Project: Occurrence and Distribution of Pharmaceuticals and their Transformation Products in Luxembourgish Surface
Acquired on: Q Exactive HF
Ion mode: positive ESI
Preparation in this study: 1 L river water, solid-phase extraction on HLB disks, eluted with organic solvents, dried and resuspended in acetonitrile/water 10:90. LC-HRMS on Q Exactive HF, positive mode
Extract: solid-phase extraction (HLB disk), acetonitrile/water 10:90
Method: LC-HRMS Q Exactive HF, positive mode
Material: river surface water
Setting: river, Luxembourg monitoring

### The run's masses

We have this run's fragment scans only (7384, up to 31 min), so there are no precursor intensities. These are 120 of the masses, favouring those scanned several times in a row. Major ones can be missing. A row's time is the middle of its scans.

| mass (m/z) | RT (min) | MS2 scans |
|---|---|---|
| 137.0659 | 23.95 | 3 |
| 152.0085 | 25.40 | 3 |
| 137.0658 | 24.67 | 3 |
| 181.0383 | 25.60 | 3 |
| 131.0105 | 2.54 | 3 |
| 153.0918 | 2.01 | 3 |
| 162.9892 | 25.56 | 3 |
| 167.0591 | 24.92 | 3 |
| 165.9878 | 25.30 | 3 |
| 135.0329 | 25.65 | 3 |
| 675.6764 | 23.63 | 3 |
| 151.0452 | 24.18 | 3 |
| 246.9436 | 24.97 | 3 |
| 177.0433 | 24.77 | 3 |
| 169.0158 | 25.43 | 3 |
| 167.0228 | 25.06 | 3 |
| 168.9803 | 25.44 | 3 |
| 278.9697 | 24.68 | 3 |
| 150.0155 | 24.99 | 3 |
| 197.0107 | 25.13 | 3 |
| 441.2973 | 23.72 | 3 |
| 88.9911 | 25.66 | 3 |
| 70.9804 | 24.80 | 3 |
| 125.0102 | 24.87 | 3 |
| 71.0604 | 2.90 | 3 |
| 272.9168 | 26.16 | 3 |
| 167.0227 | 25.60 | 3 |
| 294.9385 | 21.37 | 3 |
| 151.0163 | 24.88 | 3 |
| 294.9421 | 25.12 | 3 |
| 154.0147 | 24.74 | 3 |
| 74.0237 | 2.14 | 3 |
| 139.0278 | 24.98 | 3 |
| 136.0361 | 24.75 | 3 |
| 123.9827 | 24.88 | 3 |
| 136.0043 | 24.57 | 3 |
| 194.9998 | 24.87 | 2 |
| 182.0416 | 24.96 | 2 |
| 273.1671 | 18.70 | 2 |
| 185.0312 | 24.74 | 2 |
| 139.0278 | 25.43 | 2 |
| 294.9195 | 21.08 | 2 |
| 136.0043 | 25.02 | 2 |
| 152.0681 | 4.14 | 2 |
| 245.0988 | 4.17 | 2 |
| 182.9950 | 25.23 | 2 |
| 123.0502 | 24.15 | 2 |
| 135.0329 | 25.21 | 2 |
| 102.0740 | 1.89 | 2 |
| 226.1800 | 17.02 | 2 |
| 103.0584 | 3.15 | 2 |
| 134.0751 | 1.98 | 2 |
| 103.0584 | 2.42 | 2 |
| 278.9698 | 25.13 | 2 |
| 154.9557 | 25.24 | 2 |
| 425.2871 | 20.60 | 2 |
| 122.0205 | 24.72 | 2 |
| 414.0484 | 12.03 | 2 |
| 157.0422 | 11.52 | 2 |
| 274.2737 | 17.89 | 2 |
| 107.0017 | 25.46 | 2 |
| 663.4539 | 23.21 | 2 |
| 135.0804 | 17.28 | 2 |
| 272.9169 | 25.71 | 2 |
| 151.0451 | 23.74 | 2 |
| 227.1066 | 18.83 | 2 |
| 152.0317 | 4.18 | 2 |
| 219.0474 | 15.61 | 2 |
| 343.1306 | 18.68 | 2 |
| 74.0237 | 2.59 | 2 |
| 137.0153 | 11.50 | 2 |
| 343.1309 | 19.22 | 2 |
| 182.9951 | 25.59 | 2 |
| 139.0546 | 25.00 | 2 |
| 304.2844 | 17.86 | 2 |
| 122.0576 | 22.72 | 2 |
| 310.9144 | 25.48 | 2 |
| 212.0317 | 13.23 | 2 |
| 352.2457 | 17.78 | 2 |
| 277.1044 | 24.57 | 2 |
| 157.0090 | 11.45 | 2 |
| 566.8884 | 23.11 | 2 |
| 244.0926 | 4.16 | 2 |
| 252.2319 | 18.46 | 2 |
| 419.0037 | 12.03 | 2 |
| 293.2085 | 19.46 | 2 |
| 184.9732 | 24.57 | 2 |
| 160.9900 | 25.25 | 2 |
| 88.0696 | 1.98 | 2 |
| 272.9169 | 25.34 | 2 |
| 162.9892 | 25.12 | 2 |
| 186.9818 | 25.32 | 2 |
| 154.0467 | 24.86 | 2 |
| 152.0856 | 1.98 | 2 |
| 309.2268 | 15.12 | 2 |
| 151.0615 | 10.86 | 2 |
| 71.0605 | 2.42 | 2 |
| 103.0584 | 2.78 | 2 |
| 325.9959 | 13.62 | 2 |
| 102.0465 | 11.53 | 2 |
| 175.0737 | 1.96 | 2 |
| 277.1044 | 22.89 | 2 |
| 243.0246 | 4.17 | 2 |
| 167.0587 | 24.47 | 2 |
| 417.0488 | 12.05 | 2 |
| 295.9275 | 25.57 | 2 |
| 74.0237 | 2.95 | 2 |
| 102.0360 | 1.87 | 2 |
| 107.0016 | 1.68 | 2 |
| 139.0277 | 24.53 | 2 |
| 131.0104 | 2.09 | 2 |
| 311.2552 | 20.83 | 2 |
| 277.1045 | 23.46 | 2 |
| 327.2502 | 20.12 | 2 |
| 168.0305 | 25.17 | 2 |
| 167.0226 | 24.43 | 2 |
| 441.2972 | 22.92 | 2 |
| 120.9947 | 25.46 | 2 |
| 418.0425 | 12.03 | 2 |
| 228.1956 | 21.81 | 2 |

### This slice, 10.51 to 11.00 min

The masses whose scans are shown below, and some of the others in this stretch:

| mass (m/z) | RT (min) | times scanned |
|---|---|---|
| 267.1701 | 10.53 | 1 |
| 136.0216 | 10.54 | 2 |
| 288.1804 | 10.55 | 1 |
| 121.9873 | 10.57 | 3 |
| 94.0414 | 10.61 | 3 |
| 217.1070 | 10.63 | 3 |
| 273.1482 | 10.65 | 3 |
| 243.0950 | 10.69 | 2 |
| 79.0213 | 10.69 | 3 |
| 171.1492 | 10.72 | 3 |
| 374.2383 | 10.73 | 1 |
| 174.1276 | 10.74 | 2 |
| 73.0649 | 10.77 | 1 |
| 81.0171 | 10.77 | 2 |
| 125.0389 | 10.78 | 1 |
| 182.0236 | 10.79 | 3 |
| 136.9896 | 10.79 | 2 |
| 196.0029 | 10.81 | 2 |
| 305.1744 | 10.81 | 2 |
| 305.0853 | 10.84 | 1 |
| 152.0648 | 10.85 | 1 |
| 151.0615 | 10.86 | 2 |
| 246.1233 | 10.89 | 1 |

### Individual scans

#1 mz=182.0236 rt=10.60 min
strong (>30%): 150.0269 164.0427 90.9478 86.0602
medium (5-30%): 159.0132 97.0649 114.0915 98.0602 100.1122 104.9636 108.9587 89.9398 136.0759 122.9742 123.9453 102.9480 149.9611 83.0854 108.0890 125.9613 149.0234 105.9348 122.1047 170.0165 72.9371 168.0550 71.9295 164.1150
Probably not a sample metabolite as such: iron adduct ion, FeC4H14O4+. (p = 0.94)

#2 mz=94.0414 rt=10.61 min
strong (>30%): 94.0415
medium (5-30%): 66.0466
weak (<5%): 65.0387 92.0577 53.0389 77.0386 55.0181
Neutral losses: CO to 66.0466. By mass alone: 65.0387 C5H5+, 53.0389 C4H5+. Formula: undetermined. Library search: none.

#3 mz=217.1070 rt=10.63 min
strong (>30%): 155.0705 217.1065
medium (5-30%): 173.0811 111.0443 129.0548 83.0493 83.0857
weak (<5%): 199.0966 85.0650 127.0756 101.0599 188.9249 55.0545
Tentatively Lactone G (AA-DEG), O=C1CCCCC(=O)OCCOCCO1 or a related isomer (C10H16O5, [M+H]+). (p = 0.61).
Ranked candidates for C10H16O5 [M+H]+: Lactone G (AA-DEG), O=C1CCCCC(=O)OCCOCCO1: 47%; something else: 53%
Fragment ions: 217.1065 C10H17O5+ precursor; 199.0966 C10H15O4+ (H2O lost); 173.0811 C8H13O4+ (C2H4O lost); 155.0705 C8H11O3+ (C2H6O2 lost); 129.0548 C6H9O3+ (C4H8O2 lost); 127.0756 C7H11O2+ (C3H6O3 lost); 111.0443 C6H7O2+; 101.0599 C5H9O2+; 85.0650 C5H9O+; 83.0857 C6H11+; 83.0493 C5H7O+; 55.0545 C4H7+

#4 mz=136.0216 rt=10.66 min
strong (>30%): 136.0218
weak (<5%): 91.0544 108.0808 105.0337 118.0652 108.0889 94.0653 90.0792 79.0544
Tentative composition C7H6NS+.

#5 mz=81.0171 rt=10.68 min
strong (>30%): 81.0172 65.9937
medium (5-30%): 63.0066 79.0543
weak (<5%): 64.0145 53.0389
Neutral losses: H2O to 63.0066. Formula: undetermined. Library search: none.

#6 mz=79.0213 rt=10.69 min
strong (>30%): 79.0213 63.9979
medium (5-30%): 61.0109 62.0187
Best structure, with high confidence: Dimethyl sulfoxide, C[S+](C)[O-] (C2H6OS, [M+H]+). (p = 0.90).
Ranked candidates for C2H6OS [M+H]+: Dimethyl sulfoxide, C[S+](C)[O-]: 90%; something else: 10%
Fragment ions: 79.0213 C2H7OS+ precursor; 61.0109 C2H5S+ (H2O lost)

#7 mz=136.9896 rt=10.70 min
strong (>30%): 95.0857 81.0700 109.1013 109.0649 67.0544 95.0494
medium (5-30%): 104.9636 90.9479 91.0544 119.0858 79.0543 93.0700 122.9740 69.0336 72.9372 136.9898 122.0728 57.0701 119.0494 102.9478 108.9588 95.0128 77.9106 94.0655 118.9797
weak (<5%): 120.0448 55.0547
Neutral losses: CH4O to 104.9636, C2H6O to 90.9479. Formula: undetermined. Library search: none.

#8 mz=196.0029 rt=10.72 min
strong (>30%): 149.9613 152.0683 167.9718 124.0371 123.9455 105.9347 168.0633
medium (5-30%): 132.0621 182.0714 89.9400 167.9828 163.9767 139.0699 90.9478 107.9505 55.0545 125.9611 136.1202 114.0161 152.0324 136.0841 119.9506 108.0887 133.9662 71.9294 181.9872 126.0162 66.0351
Probably not a sample metabolite as such: iron adduct ion, FeC4H12O5+. (p = 0.97)

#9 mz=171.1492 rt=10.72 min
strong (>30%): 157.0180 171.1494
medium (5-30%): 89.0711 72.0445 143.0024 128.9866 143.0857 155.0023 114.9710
Tentative composition C9H19N2O+. Much of the strong signal is not assigned to this ion.

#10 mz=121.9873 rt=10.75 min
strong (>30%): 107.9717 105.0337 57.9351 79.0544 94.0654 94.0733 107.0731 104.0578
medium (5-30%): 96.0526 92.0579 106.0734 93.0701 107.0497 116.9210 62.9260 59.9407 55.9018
Formula: undetermined. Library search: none.

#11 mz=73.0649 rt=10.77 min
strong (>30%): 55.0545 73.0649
Ion C4H9O+, likely [M+H]+ of C4H8O; structure open. (p = 0.95).
Ranked candidates for C4H8O [M+H]+: Butanone, CCC(C)=O: 47%; 2-methylpropanal, CC(C)C=O: 11%; something else: 42%
Fragment ions: 73.0649 C4H9O+ precursor; 55.0545 C4H7+ (H2O lost)

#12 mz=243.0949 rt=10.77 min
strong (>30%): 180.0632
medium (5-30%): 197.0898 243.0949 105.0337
[M+H]+ of C8H13F3N2O3; best candidate, uncertain: N(6)-trifluoroacetyl-lysine, NC(CCCCNC(=O)C(F)(F)F)C(=O)O. (p = 0.64).
Ranked candidates for C8H13F3N2O3 [M+H]+: N(6)-trifluoroacetyl-lysine, NC(CCCCNC(=O)C(F)(F)F)C(=O)O: 64%; something else: 36%
Fragment ions: 243.0949 C8H14F3N2O3+ precursor; 197.0898 C7H12F3N2O+ (CH2O2 lost); 180.0632 C7H9F3NO+ (CH5NO2 lost)

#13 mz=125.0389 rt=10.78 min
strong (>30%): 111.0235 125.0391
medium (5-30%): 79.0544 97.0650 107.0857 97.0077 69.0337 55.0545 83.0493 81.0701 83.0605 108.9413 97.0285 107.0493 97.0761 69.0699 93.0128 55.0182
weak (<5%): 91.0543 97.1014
Neutral losses: C2H4 to 97.0077. Formula: undetermined. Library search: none.

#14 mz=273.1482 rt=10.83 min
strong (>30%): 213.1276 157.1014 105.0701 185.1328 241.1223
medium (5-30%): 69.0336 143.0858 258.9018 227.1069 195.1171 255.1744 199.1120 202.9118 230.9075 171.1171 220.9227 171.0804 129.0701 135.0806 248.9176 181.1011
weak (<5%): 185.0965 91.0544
Tentative composition C17H21O3+. (p = 0.80).
Fragment ions: 241.1223 C16H17O2+ (CH4O lost); 227.1069 C15H15O2+ (C2H6O lost); 213.1276 C15H17O+ (C2H4O2 lost); 199.1120 C14H15O+ (C3H6O2 lost); 195.1171 C15H15+ (C2H6O3 lost); 185.1328 C14H17+ (C3H4O3 lost); 185.0965 C13H13O+ (C4H8O2 lost); 181.1011 C14H13+ (C3H8O3 lost); 171.1171 C13H15+; 171.0804 C12H11O+; 157.1014 C12H13+; 143.0858 C11H11+; 135.0806 C9H11O+; 129.0701 C10H9+; 105.0701 C8H9+; 91.0544 C7H7+; 69.0336 C4H5O+

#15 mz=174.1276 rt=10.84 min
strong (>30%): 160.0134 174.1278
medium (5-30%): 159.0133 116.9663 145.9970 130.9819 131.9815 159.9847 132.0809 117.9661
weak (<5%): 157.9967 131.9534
Tentative composition C12H16N+. The call may need more than this one scan. Much of the strong signal is not assigned to this ion.

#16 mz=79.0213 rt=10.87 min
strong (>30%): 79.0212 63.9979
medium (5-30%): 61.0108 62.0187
Best structure, with high confidence: Dimethyl sulfoxide, C[S+](C)[O-] (C2H6OS, [M+H]+). (p = 0.90).
Ranked candidates for C2H6OS [M+H]+: Dimethyl sulfoxide, C[S+](C)[O-]: 90%; something else: 10%
Fragment ions: 79.0212 C2H7OS+ precursor; 61.0108 C2H5S+ (H2O lost)

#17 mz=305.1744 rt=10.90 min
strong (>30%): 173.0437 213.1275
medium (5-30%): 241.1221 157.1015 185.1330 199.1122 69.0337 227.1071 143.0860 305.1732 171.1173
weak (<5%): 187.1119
Tentative composition C18H25O4+. (p = 0.51).
Fragment ions: 305.1732 C18H25O4+ precursor; 241.1221 C16H17O2+; 227.1071 C15H15O2+; 213.1275 C15H17O+ (C3H8O3 lost); 199.1122 C14H15O+; 187.1119 C13H15O+; 185.1330 C14H17+; 171.1173 C13H15+; 157.1015 C12H13+; 143.0860 C11H11+; 69.0337 C4H5O+

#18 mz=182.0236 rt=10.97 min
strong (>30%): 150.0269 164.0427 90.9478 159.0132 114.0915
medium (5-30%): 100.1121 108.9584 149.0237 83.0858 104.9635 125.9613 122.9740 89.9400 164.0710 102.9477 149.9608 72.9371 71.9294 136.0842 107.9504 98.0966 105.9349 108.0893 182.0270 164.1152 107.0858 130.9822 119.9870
Probably not a sample metabolite as such: iron adduct ion, FeC4H14O4+. (p = 0.90)

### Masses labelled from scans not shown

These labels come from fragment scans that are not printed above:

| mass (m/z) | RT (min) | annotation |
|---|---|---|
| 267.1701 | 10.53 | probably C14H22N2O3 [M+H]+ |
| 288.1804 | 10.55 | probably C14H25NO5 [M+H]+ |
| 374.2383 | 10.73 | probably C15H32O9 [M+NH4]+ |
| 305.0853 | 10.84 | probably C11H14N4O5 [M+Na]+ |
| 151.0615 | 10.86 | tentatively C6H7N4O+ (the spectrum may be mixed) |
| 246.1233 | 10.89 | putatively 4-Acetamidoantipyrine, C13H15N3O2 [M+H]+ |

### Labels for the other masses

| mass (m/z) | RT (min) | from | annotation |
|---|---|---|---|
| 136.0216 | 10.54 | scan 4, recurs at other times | tentatively C7H6NS+ (perhaps background, or a peak's tail) |
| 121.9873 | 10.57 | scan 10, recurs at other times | not assigned (perhaps background, or a peak's tail) |
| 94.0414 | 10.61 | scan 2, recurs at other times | not assigned (perhaps background, or a peak's tail) |
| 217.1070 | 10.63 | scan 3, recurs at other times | tentatively Lactone G (AA-DEG) or an isomer, C10H16O5 [M+H]+, usually a lab contaminant (perhaps background, or a peak's tail) |
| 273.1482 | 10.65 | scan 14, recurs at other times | tentatively C17H21O3+ (perhaps background, or a peak's tail) |
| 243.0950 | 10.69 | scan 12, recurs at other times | tentatively N(6)-trifluoroacetyl-lysine, C8H13F3N2O3 [M+H]+ (perhaps background, or a peak's tail) |
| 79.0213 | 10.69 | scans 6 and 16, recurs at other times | Dimethyl sulfoxide, C2H6OS [M+H]+, usually a lab contaminant (perhaps background, or a peak's tail) |
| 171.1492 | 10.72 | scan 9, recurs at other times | tentatively C9H19N2O+ (the spectrum may be mixed) (perhaps background, or a peak's tail) |
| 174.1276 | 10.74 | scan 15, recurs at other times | tentatively C12H16N+ (the spectrum may be mixed) (perhaps background, or a peak's tail) |
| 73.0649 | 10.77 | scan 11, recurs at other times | probably C4H8O [M+H]+ (perhaps background, or a peak's tail) |
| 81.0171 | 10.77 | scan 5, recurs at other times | not assigned (perhaps background, or a peak's tail) |
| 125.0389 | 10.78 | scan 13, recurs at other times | not assigned (perhaps background, or a peak's tail) |
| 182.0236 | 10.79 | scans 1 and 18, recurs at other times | probably an iron adduct ion (perhaps background, or a peak's tail) |
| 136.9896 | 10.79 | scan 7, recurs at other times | not assigned (perhaps background, or a peak's tail) |
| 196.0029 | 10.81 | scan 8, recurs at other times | probably an iron adduct ion (perhaps background, or a peak's tail) |
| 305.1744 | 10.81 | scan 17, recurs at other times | tentatively C18H25O4+ (perhaps background, or a peak's tail) |
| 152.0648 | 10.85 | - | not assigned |